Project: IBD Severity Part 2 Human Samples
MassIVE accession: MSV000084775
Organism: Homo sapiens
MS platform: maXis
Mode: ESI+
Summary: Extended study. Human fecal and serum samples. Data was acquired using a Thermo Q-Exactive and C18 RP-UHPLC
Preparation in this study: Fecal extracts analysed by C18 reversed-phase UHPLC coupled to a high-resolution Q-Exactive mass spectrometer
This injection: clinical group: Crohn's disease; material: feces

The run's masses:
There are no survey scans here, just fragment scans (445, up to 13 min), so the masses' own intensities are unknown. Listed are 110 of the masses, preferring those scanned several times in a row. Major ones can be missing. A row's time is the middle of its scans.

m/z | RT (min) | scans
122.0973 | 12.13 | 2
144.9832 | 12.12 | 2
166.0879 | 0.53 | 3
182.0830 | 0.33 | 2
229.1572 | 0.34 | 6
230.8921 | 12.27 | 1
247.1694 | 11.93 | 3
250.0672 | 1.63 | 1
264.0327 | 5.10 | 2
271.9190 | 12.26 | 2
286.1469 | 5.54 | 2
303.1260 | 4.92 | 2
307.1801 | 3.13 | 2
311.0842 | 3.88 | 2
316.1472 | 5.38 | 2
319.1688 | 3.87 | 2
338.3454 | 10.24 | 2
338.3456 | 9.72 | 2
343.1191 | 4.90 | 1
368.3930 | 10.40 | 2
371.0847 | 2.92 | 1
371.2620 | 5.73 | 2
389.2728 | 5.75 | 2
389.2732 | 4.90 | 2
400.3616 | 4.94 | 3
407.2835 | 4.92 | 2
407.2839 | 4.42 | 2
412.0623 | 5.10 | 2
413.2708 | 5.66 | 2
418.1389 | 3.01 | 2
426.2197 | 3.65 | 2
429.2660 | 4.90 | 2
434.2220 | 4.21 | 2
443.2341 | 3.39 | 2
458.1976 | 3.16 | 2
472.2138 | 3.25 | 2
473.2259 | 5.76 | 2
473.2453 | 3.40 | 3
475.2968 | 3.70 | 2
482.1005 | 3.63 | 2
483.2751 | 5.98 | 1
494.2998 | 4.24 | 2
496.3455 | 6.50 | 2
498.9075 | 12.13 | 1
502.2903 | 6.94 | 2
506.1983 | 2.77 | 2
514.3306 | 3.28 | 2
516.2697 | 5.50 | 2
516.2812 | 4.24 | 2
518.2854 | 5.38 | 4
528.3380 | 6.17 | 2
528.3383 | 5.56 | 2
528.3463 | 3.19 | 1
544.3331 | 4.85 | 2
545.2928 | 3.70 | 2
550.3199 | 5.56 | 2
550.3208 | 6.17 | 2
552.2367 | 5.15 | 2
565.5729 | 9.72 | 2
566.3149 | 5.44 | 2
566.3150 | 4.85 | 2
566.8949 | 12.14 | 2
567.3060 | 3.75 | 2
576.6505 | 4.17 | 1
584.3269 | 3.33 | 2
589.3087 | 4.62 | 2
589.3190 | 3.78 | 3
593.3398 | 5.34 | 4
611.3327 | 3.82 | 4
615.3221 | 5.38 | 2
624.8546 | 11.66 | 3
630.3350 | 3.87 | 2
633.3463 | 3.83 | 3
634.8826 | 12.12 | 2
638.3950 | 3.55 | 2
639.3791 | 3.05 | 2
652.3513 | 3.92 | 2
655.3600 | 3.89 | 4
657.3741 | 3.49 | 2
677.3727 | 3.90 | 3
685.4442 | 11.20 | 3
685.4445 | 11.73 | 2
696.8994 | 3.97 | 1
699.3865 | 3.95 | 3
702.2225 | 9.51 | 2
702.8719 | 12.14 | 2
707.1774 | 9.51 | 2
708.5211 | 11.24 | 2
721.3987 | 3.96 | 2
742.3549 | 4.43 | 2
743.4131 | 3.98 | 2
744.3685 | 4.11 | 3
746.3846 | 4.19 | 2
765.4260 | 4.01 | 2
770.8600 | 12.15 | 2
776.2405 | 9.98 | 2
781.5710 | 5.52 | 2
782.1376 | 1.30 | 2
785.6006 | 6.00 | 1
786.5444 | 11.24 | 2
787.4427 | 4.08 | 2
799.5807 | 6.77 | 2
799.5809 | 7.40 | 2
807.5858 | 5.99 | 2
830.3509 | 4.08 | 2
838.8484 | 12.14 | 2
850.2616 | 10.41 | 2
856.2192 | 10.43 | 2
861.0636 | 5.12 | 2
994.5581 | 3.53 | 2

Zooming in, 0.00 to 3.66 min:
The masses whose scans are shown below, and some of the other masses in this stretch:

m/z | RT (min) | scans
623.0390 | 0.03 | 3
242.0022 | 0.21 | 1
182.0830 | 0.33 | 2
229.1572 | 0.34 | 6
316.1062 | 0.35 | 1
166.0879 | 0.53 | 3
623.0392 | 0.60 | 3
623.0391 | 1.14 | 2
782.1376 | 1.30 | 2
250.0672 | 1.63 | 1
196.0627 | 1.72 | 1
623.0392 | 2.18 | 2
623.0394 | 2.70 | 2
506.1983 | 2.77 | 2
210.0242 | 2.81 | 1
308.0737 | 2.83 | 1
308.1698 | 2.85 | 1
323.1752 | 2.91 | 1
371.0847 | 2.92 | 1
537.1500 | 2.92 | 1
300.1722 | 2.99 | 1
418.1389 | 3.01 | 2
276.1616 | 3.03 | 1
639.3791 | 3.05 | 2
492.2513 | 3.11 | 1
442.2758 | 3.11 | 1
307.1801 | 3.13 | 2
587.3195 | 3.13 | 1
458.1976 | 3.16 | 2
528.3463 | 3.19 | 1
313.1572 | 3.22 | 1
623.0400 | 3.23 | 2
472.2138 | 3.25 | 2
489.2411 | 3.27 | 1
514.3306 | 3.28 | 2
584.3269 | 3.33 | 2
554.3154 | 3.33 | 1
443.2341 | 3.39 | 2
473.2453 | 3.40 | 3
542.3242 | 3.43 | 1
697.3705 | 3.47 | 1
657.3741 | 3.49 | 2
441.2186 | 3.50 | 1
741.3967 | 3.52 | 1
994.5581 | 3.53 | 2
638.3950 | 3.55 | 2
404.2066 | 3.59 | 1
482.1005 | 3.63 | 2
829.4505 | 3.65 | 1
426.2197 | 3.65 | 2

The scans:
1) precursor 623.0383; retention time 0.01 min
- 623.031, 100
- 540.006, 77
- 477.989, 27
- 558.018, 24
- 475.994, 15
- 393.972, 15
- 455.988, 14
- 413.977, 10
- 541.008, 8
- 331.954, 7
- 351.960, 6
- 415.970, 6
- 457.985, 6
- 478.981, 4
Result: Likely inorganic or metal-containing ion. A better scan would help confirm this. Confidence 0.77.

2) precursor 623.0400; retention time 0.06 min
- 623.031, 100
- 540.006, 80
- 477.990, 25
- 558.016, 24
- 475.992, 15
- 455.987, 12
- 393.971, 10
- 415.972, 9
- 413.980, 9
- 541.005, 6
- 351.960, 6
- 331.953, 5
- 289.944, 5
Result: Likely inorganic or metal-containing ion. A better scan would help confirm this. Confidence 0.72.

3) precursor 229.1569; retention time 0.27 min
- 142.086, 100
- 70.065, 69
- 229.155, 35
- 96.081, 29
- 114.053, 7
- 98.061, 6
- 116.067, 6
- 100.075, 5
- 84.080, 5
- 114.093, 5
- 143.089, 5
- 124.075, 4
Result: Ion C11H21N2O3+, likely [M+H]+ of C11H20N2O3; structure open. Confidence 0.89.
Peak formulas, by exact mass:
  m/z 70.065 C4H8N+
  m/z 84.080 C5H10N+
  m/z 96.081 C6H10N+
  m/z 98.061 C5H8NO+
  m/z 100.075 C5H10NO+
  m/z 114.053 C5H8NO2+
  m/z 124.075 C7H10NO+
  m/z 142.086 C7H12NO2+
  m/z 229.155 precursor

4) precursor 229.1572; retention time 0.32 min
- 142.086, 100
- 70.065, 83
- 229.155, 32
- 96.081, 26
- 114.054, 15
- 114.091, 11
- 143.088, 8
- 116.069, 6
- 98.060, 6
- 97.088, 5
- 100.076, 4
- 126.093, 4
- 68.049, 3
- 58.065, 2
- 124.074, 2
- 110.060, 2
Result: Ion C11H21N2O3+, likely [M+H]+ of C11H20N2O3; structure open. Confidence 0.89.
Peak formulas, by exact mass:
  m/z 70.065 C4H8N+
  m/z 96.081 C6H10N+
  m/z 98.060 C5H8NO+
  m/z 100.076 C5H10NO+
  m/z 114.054 C5H8NO2+
  m/z 114.091 C6H12NO+
  m/z 116.069 C5H10NO2+
  m/z 142.086 C7H12NO2+
  m/z 229.155 precursor

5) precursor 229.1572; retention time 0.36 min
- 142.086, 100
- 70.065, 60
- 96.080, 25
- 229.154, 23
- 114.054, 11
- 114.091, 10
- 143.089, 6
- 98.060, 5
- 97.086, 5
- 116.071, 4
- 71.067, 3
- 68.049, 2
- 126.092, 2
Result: Ion C11H21N2O3+, likely [M+H]+ of C11H20N2O3; structure open. Confidence 0.89.
Peak formulas, by exact mass:
  m/z 70.065 C4H8N+
  m/z 96.080 C6H10N+
  m/z 98.060 C5H8NO+
  m/z 114.054 C5H8NO2+
  m/z 114.091 C6H12NO+
  m/z 116.071 C5H10NO2+
  m/z 142.086 C7H12NO2+
  m/z 229.154 precursor

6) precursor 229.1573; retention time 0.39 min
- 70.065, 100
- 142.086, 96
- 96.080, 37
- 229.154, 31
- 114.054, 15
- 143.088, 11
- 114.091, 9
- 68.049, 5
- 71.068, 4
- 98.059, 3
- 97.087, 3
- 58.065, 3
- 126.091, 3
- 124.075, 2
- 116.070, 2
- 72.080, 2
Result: Ion C11H21N2O3+, likely [M+H]+ of C11H20N2O3; structure open. Confidence 0.89.
Peak formulas, by exact mass:
  m/z 68.049 C4H6N+
  m/z 70.065 C4H8N+
  m/z 96.080 C6H10N+
  m/z 114.054 C5H8NO2+
  m/z 114.091 C6H12NO+
  m/z 142.086 C7H12NO2+
  m/z 229.154 precursor

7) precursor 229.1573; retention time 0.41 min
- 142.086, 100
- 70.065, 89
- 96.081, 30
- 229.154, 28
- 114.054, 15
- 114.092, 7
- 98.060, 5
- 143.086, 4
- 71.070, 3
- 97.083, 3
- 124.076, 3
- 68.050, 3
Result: Ion C11H21N2O3+, likely [M+H]+ of C11H20N2O3; structure open. Confidence 0.89.
Peak formulas, by exact mass:
  m/z 70.065 C4H8N+
  m/z 96.081 C6H10N+
  m/z 98.060 C5H8NO+
  m/z 114.054 C5H8NO2+
  m/z 114.092 C6H12NO+
  m/z 142.086 C7H12NO2+
  m/z 229.154 precursor

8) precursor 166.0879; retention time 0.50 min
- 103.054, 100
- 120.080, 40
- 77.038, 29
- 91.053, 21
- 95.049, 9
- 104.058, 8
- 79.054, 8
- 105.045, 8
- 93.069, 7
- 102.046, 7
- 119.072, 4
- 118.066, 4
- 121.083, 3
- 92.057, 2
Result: [M+H]+ of C9H11NO2; best candidate, uncertain: Phenylalanine, NC(Cc1ccccc1)C(=O)O. Confidence 0.68.
Peak formulas, by exact mass:
  m/z 77.038 C6H5+
  m/z 79.054 C6H7+
  m/z 91.053 C7H7+
  m/z 93.069 C7H9+
  m/z 95.049 C6H7O+
  m/z 103.054 C8H7+
  m/z 120.080 C8H10N+
Ranked candidates for C9H11NO2 [M+H]+:
  Phenylalanine, NC(Cc1ccccc1)C(=O)O 0.68
  other 0.32

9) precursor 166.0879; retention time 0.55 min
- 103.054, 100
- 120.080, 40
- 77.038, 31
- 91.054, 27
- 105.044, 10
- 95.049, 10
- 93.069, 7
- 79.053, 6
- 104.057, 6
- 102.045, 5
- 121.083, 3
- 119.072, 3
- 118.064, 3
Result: [M+H]+ of C9H11NO2; best candidate, uncertain: Phenylalanine, NC(Cc1ccccc1)C(=O)O. Confidence 0.67.
Peak formulas, by exact mass:
  m/z 77.038 C6H5+
  m/z 79.053 C6H7+
  m/z 91.054 C7H7+
  m/z 93.069 C7H9+
  m/z 95.049 C6H7O+
  m/z 103.054 C8H7+
  m/z 120.080 C8H10N+
Ranked candidates for C9H11NO2 [M+H]+:
  Phenylalanine, NC(Cc1ccccc1)C(=O)O 0.67
  other 0.33

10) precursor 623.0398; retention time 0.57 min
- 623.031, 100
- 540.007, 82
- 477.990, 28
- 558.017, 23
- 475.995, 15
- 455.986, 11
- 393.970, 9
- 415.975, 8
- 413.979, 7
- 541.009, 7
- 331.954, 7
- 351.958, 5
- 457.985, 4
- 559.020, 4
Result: Likely inorganic or metal-containing ion. A better scan would help confirm this. Confidence 0.73.

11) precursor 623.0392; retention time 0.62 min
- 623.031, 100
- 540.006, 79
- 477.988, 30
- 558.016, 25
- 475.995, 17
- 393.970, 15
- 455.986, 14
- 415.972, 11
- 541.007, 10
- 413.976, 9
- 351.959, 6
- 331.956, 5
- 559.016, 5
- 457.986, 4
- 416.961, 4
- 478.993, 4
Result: Likely inorganic or metal-containing ion. A better scan would help confirm this. Confidence 0.77.

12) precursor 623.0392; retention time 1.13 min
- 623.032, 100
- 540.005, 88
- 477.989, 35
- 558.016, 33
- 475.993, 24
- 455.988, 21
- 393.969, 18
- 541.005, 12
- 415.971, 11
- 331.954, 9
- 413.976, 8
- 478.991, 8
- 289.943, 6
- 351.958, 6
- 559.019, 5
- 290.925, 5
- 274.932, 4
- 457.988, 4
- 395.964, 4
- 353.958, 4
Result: Likely inorganic or metal-containing ion. A better scan would help confirm this. Confidence 0.75.

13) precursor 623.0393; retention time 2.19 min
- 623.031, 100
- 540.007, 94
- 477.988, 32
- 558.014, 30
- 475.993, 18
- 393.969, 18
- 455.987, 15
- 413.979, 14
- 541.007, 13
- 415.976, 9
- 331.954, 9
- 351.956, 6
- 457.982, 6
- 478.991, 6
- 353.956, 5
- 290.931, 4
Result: Likely inorganic or metal-containing ion. A better scan would help confirm this. Confidence 0.72.

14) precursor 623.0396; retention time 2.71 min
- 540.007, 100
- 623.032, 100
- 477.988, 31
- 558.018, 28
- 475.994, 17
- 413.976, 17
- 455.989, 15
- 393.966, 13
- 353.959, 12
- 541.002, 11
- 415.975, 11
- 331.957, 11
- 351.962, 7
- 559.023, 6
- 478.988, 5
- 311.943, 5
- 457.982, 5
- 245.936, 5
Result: Likely inorganic or metal-containing ion. A better scan would help confirm this. Confidence 0.73.

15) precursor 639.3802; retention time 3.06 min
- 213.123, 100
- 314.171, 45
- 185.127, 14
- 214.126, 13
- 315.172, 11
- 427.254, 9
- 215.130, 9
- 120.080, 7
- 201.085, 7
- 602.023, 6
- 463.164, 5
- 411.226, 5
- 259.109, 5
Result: Ion formula probably C30H51N6O9+. A better scan would help confirm this. Confidence 0.69.
Peak formulas, by exact mass:
  m/z 120.080 C8H10N+
  m/z 185.127 C9H17N2O2+
  m/z 213.123 C10H17N2O3+
  m/z 411.226 C19H31N4O6+

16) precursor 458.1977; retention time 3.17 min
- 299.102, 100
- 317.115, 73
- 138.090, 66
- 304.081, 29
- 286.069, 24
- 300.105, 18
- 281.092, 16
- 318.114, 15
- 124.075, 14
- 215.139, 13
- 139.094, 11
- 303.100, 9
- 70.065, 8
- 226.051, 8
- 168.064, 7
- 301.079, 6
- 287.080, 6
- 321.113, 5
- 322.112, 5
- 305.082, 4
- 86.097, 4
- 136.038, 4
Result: Ion formula probably C23H28N3O7+. Confidence 0.82.
Peak formulas, by exact mass:
  m/z 70.065 C4H8N+
  m/z 86.097 C5H12N+
  m/z 124.075 C7H10NO+
  m/z 138.090 C8H12NO+
  m/z 168.064 C8H10NO3+
  m/z 215.139 C10H19N2O3+
  m/z 226.051 C13H8NO3+
  m/z 286.069 C15H12NO5+
  m/z 301.079 C15H13N2O5+
  m/z 303.100 C20H15O3+
  m/z 304.081 C15H14NO6+
  m/z 318.114 C20H16NO3+
  m/z 321.113 C20H17O4+

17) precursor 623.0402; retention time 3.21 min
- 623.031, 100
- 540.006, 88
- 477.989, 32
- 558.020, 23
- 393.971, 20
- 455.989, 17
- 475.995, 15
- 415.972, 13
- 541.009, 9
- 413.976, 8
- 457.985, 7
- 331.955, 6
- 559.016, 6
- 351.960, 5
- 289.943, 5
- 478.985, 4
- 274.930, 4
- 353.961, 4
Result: Likely inorganic or metal-containing ion. A better scan would help confirm this. Confidence 0.71.

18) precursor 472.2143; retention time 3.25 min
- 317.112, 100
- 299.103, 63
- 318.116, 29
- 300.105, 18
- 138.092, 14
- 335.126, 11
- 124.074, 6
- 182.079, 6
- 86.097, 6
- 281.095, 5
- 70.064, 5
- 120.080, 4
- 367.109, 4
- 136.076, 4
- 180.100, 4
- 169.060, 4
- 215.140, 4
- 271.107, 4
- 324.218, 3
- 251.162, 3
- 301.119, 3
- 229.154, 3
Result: Ion formula probably C24H30N3O7+. Confidence 0.51.
Peak formulas, by exact mass:
  m/z 70.064 C4H8N+
  m/z 86.097 C5H12N+
  m/z 120.080 C8H10N+
  m/z 124.074 C7H10NO+
  m/z 136.076 C8H10NO+
  m/z 138.092 C8H12NO+
  m/z 180.100 C10H14NO2+
  m/z 182.079 C9H12NO3+
  m/z 281.095 C21H13O+

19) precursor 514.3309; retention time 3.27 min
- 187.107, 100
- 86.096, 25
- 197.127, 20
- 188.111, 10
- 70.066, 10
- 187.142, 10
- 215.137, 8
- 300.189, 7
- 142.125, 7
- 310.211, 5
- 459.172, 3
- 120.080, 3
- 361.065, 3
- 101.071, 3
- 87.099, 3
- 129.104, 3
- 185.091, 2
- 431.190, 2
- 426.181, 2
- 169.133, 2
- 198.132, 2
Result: Ion formula probably C24H44N5O7+. Confidence 0.67.
Peak formulas, by exact mass:
  m/z 70.066 C4H8N+
  m/z 86.096 C5H12N+
  m/z 187.107 C8H15N2O3+
  m/z 187.142 C9H19N2O2+
  m/z 197.127 C10H17N2O2+
  m/z 215.137 C10H19N2O3+

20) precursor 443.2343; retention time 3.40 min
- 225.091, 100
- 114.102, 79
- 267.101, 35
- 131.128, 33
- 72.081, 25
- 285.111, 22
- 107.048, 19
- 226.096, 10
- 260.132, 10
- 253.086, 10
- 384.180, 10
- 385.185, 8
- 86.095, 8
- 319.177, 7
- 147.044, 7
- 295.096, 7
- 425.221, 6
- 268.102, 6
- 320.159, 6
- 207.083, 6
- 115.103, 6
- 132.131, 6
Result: Ion C23H31N4O5+, likely [M+H]+ of C23H30N4O5; structure open. Confidence 0.90.
Peak formulas, by exact mass:
  m/z 72.081 C4H10N+
  m/z 86.095 C5H12N+
  m/z 107.048 C7H7O+
  m/z 114.102 C5H12N3+
  m/z 131.128 C5H15N4+
  m/z 147.044 C9H7O2+
  m/z 225.091 C15H13O2+
  m/z 253.086 C16H13O3+
  m/z 267.101 C17H15O3+
  m/z 285.111 C17H17O4+
  m/z 295.096 C18H15O4+
  m/z 384.180 C22H26NO5+
  m/z 385.185 C20H25N4O4+
  m/z 425.221 C23H29N4O4+

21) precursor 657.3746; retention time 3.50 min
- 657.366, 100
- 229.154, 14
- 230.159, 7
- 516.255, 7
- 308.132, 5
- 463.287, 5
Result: Composition C28H58NaO15+; not identified further. Another ion of the same compound would help confirm this.

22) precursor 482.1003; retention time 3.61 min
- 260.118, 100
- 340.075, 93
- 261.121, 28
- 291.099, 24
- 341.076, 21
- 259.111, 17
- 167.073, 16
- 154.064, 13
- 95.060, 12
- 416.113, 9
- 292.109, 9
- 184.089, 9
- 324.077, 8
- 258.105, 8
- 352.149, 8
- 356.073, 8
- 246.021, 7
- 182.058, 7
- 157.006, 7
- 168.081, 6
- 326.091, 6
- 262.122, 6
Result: [M+H]+ of C22H19N5O4S2; best candidate, uncertain: O=S(=O)(Nc1ccccn1)c1ccc(Nc2ccc(S(=O)(=O)Nc3ccccn3)cc2)cc1. A better scan would help confirm this. Confidence 0.68.
Peak formulas, by exact mass:
  m/z 95.060 C5H7N2+
  m/z 157.006 C5H5N2O2S+
  m/z 246.021 C12H8NO3S+
  m/z 291.099 C19H15O3+
  m/z 416.113 C22H18N5O2S+
Ranked candidates for C22H19N5O4S2 [M+H]+:
  O=S(=O)(Nc1ccccn1)c1ccc(Nc2ccc(S(=O)(=O)Nc3ccccn3)cc2)cc1 0.68
  other 0.32

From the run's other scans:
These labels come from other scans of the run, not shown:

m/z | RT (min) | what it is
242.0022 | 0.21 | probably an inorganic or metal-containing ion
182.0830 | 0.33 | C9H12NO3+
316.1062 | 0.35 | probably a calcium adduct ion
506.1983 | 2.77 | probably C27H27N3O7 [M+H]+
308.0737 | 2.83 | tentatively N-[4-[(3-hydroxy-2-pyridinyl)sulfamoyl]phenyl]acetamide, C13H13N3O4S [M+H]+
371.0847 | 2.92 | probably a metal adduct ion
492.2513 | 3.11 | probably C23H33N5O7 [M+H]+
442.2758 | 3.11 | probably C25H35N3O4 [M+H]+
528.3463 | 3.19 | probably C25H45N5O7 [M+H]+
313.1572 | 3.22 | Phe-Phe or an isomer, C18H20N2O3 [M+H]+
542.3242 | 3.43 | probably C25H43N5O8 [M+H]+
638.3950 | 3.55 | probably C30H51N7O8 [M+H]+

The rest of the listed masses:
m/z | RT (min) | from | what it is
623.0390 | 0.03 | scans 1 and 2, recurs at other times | probably an inorganic or metal-containing ion (perhaps background, or a peak's tail)
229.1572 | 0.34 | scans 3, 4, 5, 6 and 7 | probably C11H20N2O3 [M+H]+
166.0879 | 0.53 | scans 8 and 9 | tentatively Phenylalanine, C9H11NO2 [M+H]+
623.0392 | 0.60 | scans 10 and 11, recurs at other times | probably an inorganic or metal-containing ion (perhaps background, or a peak's tail)
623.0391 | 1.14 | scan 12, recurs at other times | probably an inorganic or metal-containing ion (perhaps background, or a peak's tail)
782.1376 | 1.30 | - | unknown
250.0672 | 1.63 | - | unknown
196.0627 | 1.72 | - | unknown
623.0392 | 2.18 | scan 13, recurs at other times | probably an inorganic or metal-containing ion (perhaps background, or a peak's tail)
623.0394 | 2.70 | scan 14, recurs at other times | probably an inorganic or metal-containing ion (perhaps background, or a peak's tail)
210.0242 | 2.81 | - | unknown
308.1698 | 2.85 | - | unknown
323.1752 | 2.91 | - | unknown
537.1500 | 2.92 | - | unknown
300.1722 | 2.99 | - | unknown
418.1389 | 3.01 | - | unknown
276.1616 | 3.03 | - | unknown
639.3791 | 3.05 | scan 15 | tentatively C30H51N6O9+
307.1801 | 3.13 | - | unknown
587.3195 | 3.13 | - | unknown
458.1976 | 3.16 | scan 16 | tentatively C23H28N3O7+
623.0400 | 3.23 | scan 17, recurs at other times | probably an inorganic or metal-containing ion (perhaps background, or a peak's tail)
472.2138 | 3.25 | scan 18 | tentatively C24H30N3O7+
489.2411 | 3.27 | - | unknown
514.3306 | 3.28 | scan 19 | tentatively C24H44N5O7+
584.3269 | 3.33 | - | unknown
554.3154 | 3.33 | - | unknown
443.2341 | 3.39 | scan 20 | probably C23H30N4O5 [M+H]+
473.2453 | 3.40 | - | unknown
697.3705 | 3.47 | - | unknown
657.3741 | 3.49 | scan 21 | probably C28H58NaO15+
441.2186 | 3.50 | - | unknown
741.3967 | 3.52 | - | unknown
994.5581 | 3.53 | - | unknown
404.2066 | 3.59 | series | likely a PEG-type polymer or detergent, one of a series 44.026 Da apart in neutral mass
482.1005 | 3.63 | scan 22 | tentatively O=S(=O)(Nc1ccccn1)c1ccc(Nc2ccc(S(=O)(=O)Nc3ccccn3)cc2)cc1, C22H19N5O4S2 [M+H]+, often an added standard
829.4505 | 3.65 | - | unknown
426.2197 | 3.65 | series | likely a PEG-type polymer or detergent, one of a series 44.026 Da apart in neutral mass